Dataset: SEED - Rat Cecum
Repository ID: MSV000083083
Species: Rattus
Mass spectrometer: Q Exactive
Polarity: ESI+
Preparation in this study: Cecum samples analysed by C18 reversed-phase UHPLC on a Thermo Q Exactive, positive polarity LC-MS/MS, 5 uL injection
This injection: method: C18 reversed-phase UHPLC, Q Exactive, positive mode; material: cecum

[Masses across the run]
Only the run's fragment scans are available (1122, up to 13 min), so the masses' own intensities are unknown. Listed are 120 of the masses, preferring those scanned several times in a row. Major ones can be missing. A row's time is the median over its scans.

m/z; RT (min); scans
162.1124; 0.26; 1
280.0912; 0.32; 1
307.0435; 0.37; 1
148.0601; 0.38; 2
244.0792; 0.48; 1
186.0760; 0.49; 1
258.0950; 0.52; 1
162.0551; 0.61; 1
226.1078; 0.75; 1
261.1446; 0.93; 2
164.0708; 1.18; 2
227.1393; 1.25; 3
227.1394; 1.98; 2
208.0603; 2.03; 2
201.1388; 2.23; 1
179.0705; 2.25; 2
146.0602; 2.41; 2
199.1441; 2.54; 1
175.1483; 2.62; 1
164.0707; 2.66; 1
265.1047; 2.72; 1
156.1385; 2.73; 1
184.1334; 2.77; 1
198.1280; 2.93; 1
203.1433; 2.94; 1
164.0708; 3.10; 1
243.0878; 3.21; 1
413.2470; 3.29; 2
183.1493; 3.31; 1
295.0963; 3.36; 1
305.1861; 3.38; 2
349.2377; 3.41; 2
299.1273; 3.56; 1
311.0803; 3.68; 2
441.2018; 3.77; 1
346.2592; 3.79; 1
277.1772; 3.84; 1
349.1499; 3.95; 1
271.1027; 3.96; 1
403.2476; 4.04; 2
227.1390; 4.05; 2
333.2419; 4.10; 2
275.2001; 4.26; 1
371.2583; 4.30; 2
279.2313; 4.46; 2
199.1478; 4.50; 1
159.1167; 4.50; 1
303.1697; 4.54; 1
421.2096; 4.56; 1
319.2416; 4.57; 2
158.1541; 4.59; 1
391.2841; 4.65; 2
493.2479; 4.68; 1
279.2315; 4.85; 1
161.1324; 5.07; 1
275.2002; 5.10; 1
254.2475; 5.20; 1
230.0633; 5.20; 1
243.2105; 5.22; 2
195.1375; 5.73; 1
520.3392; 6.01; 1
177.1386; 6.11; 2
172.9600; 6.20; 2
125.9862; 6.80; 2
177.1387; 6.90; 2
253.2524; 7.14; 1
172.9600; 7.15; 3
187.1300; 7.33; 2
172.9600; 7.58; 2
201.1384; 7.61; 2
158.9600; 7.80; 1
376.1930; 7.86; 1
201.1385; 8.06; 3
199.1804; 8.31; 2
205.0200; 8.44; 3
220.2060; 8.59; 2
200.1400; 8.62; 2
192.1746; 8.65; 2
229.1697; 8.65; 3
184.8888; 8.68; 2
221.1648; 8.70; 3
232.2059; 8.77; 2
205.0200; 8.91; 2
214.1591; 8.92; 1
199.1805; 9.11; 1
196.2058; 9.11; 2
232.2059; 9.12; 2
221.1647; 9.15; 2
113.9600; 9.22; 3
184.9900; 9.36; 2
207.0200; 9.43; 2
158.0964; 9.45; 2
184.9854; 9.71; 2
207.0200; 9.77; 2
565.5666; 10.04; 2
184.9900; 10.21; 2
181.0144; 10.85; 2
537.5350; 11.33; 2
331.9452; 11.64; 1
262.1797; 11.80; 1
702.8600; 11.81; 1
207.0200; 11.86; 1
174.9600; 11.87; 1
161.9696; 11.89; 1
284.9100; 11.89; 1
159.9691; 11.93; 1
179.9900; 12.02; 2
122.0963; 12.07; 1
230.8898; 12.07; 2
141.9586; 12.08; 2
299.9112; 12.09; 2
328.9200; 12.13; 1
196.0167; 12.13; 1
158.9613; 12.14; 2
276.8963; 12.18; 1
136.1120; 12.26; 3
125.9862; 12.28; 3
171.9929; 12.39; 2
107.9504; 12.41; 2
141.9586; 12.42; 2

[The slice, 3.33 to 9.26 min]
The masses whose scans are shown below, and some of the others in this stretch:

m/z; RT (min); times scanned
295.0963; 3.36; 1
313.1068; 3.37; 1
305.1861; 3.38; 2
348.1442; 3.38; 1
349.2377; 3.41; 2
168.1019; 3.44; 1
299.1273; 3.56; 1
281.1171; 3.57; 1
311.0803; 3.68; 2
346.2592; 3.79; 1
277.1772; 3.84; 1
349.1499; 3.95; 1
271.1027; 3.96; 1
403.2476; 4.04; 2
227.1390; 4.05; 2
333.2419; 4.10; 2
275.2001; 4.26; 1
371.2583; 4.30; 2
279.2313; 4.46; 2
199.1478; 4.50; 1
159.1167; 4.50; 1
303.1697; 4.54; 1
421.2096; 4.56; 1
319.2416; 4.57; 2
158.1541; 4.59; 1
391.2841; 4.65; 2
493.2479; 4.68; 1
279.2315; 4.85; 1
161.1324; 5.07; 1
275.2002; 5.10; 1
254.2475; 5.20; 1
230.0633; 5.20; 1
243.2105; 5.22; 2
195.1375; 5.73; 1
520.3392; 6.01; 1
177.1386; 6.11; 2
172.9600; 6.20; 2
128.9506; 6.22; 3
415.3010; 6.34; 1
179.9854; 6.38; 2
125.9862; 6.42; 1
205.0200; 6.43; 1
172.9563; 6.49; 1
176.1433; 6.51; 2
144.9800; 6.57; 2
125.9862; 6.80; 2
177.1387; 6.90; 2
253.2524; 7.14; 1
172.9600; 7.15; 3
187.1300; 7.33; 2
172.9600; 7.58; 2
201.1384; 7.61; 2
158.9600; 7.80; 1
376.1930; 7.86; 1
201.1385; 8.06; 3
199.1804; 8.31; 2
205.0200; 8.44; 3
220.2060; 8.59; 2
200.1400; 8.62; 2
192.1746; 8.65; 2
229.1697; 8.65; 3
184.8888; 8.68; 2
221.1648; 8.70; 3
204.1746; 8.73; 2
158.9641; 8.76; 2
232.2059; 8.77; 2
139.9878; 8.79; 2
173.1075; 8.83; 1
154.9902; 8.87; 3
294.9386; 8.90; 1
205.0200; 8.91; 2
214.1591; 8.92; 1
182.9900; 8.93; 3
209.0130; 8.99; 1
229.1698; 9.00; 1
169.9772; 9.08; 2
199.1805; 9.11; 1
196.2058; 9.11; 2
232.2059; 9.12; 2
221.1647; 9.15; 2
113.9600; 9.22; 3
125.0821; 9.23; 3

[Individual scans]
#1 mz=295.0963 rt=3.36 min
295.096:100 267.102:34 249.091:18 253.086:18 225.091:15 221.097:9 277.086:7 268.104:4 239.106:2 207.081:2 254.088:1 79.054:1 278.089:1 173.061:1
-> Ion formula C18H15O4+; adduct and structure open.
Peaks:
  207.081 C15H11O+ (loss of C3H4O3)
  221.097 C16H13O+ (loss of C2H2O3)
  225.091 C15H13O2+ (loss of C3H2O2)
  239.106 C16H15O2+ (loss of C2O2)
  249.091 C17H13O2+ (loss of CH2O2)
  253.086 C16H13O3+ (loss of C2H2O)
  267.102 C17H15O3+ (loss of CO)
  277.086 C18H13O3+ (loss of H2O)
  295.096 C18H15O4+ precursor

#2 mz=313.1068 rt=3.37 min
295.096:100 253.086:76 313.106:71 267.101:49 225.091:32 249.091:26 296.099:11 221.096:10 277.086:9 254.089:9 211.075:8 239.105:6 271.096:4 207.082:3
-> Likely formula C18H16O5 ([M+H]+, ion C18H17O5+).
Peaks:
  211.075 C14H11O2+
  221.096 C16H13O+ (loss of C2H4O4)
  225.091 C15H13O2+ (loss of C3H4O3)
  249.091 C17H13O2+ (loss of CH2O2 + H2O)
  253.086 C16H13O3+ (loss of C2H4O2)
  267.101 C17H15O3+ (loss of CH2O2)
  277.086 C18H13O3+ (loss of 2 H2O)
  295.096 C18H15O4+ (loss of H2O)
  313.106 C18H17O5+ precursor

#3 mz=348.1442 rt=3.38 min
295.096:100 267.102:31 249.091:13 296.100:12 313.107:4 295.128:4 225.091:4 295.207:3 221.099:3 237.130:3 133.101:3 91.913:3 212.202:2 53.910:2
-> Likely formula C18H18O6 ([M+NH4]+, ion C18H22NO6+).
Peaks:
  225.091 C15H13O2+
  249.091 C17H13O2+
  267.102 C17H15O3+
  295.096 C18H15O4+ (loss of 2 H2O + NH3)
  313.107 C18H17O5+ (loss of H2O + NH3)

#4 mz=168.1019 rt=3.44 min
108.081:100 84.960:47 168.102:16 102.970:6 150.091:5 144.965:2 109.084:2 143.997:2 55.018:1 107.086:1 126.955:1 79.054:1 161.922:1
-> Likely formula C9H13NO2 ([M+H]+, ion C9H14NO2+).
Peaks:
  108.081 C7H10N+ (loss of C2H4O2)
  150.091 C9H12NO+ (loss of H2O)
  168.102 C9H14NO2+ precursor

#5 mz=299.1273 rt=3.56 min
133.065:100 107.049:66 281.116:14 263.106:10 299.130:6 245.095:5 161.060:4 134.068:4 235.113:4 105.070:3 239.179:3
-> [M+H]+, C18H18O4, Oc1cccc(CC2COC(=O)C2Cc2cccc(O)c2)c1, Enterolactone [level 2].
Peaks:
  105.070 C8H9+
  107.049 C7H7O+
  133.065 C9H9O+
  161.060 C10H9O2+
  245.095 C18H13O+ (loss of 3 H2O)
  281.116 C18H17O3+ (loss of H2O)
  299.130 C18H19O4+ precursor

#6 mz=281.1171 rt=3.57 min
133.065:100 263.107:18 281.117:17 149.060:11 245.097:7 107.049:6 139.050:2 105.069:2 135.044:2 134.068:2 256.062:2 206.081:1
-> Appears at about the same time as scan 5, and the two masses fit one molecule, C18H18O4, as [M+H]+ there and [M+H-H2O]+ here. So this ion is probably C18H17O3+.
Peaks:
  107.049 C7H7O+
  133.065 C9H9O+
  149.060 C9H9O2+
  245.097 C18H13O+ (loss of 2 H2O)
  263.107 C18H15O2+ (loss of H2O)
  281.117 C18H17O3+ precursor

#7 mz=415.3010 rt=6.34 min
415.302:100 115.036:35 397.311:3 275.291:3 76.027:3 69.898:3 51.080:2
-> Tentative composition C21H44NaO6+. This scan alone may not settle the call.
Peaks:
  115.036 C3H8NaO3+
  415.302 C21H44NaO6+ precursor

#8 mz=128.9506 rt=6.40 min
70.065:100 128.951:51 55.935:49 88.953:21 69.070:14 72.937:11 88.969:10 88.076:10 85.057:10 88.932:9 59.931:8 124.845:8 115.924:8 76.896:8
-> Probably not a sample metabolite as such: iron adduct ion, FeC2H3NO2+. This scan alone may not settle the call.

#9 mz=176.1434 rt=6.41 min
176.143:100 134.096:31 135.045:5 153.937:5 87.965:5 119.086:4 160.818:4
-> Ion formula C12H18N+; adduct and structure open. This scan alone may not settle the call.
Peaks:
  119.086 C9H11+ (loss of C3H7N)
  134.096 C9H12N+ (loss of C3H6)
  176.143 C12H18N+ precursor

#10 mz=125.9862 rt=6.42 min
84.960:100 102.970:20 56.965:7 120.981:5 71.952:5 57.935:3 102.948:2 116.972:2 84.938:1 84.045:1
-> Likely inorganic or metal-containing ion.

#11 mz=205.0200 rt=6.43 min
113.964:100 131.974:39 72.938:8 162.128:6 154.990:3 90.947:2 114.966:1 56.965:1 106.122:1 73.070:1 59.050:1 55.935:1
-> Likely inorganic or metal-containing ion.

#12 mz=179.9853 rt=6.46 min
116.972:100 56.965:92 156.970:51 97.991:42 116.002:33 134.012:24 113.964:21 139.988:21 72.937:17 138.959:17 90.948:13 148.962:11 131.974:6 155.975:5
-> Likely inorganic or metal-containing ion.

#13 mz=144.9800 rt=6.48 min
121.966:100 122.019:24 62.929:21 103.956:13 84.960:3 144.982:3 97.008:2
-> Likely inorganic or metal-containing ion.

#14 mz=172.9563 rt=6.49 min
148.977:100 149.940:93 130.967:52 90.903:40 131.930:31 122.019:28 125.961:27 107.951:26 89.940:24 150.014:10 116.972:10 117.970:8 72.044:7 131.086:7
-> Likely inorganic or metal-containing ion.

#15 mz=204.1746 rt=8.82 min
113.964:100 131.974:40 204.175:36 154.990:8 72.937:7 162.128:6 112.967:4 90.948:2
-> Tentative composition C14H22N+. The call may need more than this one scan. Some main peaks are unassigned, so the spectrum may be mixed.

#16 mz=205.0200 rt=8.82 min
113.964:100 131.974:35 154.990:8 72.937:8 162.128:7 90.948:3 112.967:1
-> Likely inorganic or metal-containing ion.

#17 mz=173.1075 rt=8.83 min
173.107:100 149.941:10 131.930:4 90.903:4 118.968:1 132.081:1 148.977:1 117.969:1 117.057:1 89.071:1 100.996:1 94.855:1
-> Likely inorganic or metal-containing ion.

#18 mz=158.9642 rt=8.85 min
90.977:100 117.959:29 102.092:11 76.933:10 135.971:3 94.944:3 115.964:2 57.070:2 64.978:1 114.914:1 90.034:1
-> Likely salt cluster ion.

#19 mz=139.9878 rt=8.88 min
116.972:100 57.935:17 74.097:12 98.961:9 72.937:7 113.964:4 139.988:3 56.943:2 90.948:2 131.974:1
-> Likely inorganic or metal-containing ion. This scan alone may not settle the call.

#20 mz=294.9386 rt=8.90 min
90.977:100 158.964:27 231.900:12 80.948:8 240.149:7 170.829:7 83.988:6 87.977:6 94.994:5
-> Likely salt cluster ion.

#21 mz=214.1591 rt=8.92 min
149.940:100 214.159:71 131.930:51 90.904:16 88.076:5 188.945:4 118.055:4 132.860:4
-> Likely inorganic or metal-containing ion.

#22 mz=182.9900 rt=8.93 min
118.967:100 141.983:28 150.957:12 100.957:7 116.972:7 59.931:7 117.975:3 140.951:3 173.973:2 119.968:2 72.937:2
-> Likely inorganic or metal-containing ion.

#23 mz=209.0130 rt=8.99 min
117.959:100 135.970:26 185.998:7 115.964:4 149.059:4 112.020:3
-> Likely inorganic or metal-containing ion.

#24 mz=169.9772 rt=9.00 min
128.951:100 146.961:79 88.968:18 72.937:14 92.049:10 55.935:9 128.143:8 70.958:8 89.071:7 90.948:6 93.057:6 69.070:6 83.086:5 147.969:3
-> Likely inorganic or metal-containing ion.

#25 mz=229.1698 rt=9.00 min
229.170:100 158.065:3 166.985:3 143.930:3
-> Tentative composition C15H21N2+. This scan alone may not settle the call.

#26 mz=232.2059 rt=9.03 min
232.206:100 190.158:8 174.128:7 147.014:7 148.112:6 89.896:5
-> Likely formula C16H25N ([M+H]+, ion C16H26N+).
Chance of each structure for C16H25N [M+H]+:
  2,4-dimethyl-6-(2,2,6-trimethylcyclohexyl)pyridine, Cc1cc(C)nc(C2C(C)CCCC2(C)C)c1 (0.05)
  2-methyl-1,6-di(propan-2-yl)-3,4-dihydro-2H-quinoline, CC(C)c1ccc2c(c1)CCC(C)N2C(C)C (0.04)
  N-[2,6-di(propan-2-yl)phenyl]-2-methylpropan-1-imine, CC(C)C=Nc1c(C(C)C)cccc1C(C)C (0.04)
  none of these (0.87)
Peaks:
  148.112 C10H14N+ (loss of C6H12)
  174.128 C12H16N+ (loss of C4H10)
  190.158 C13H20N+ (loss of C3H6)
  232.206 C16H26N+ precursor

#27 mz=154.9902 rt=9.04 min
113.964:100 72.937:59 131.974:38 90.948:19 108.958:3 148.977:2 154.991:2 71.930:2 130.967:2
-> Likely inorganic or metal-containing ion.

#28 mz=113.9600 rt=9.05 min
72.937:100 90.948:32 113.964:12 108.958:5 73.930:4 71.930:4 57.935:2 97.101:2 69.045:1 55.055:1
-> Likely inorganic or metal-containing ion.

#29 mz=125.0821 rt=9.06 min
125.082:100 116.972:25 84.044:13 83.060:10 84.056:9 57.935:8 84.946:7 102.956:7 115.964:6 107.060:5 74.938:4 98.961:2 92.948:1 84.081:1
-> Fragments with one fitting formula: 84.056 C3H6N3+, 84.044 C4H6NO+, 83.060 C4H7N2+.

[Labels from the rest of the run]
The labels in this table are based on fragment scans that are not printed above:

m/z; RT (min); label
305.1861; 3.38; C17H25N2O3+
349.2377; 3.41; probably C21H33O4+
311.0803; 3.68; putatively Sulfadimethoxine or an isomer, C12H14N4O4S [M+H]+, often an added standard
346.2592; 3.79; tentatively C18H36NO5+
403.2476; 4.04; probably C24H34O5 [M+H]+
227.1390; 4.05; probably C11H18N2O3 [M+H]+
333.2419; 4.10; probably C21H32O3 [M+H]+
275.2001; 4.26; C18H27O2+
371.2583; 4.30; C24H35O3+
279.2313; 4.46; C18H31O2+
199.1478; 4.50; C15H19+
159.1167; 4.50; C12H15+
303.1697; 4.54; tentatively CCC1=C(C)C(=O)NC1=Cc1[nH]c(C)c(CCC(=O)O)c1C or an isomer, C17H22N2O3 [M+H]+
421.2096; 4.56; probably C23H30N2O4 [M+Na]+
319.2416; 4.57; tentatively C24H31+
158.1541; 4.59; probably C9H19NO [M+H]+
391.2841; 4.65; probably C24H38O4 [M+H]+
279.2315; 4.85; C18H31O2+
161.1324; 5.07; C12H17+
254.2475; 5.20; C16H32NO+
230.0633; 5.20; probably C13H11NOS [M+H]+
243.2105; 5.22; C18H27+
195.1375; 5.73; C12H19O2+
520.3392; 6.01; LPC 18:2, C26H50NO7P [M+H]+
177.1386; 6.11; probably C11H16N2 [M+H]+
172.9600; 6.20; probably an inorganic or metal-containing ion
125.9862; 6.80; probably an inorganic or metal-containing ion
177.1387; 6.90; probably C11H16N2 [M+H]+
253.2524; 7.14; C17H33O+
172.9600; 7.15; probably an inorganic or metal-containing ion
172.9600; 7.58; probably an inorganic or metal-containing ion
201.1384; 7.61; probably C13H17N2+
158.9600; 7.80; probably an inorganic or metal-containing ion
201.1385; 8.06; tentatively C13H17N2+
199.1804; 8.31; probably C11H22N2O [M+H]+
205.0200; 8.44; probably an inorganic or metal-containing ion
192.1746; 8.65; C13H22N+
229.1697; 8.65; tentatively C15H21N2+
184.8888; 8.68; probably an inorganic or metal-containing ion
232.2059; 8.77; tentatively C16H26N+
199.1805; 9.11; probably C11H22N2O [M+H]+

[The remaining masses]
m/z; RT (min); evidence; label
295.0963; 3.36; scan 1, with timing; probably [M+H-H2O]+ of the molecule that gives 313.1068 (C18H16O5)
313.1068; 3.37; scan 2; probably C18H16O5 [M+H]+
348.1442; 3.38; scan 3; probably C18H18O6 [M+NH4]+
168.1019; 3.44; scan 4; probably C9H13NO2 [M+H]+
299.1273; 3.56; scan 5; putatively Enterolactone, C18H18O4 [M+H]+
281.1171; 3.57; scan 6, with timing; probably [M+H-H2O]+ of the molecule that gives 299.1273 (putatively Enterolactone)
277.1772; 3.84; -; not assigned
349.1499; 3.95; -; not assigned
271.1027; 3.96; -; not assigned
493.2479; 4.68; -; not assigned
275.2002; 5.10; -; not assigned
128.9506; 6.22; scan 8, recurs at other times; probably an iron adduct ion (perhaps background, or a peak's tail)
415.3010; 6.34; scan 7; tentatively C21H44NaO6+
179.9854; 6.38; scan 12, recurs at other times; probably an inorganic or metal-containing ion (perhaps background, or a peak's tail)
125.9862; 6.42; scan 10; probably an inorganic or metal-containing ion
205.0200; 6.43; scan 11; probably an inorganic or metal-containing ion
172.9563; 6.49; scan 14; probably an inorganic or metal-containing ion
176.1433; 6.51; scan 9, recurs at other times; probably C12H18N+ (perhaps background, or a peak's tail)
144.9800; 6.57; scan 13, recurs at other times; probably an inorganic or metal-containing ion (perhaps background, or a peak's tail)
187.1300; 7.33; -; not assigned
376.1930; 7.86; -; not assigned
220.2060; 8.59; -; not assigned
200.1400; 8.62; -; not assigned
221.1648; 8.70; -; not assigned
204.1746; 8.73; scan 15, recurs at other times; tentatively C14H22N+ (the spectrum may be mixed) (perhaps background, or a peak's tail)
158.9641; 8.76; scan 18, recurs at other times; probably a salt cluster ion (perhaps background, or a peak's tail)
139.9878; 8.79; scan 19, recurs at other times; probably an inorganic or metal-containing ion (perhaps background, or a peak's tail)
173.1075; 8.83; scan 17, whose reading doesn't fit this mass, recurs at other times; not assigned (perhaps background, or a peak's tail)
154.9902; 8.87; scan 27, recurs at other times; probably an inorganic or metal-containing ion (perhaps background, or a peak's tail)
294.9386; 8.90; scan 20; probably a salt cluster ion
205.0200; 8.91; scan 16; probably an inorganic or metal-containing ion
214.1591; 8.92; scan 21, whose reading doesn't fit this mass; not assigned
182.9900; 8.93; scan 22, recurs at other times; probably an inorganic or metal-containing ion (perhaps background, or a peak's tail)
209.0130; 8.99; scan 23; probably an inorganic or metal-containing ion
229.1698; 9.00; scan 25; tentatively C15H21N2+
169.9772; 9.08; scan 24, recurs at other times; probably an inorganic or metal-containing ion (perhaps background, or a peak's tail)
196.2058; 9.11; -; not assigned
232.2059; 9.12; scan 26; probably C16H25N [M+H]+
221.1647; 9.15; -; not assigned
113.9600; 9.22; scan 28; probably an inorganic or metal-containing ion
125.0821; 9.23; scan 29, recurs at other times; not assigned (perhaps background, or a peak's tail)

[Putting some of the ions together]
- At 3.37 min, 2 masses probably come from one molecule, C18H16O5: 313.1068 [M+H]+ and 295.0963 [M+H-H2O]+.
- At 3.56 min, 2 masses probably come from one molecule, putatively Enterolactone (C18H18O4): 299.1273 [M+H]+ and 281.1171 [M+H-H2O]+.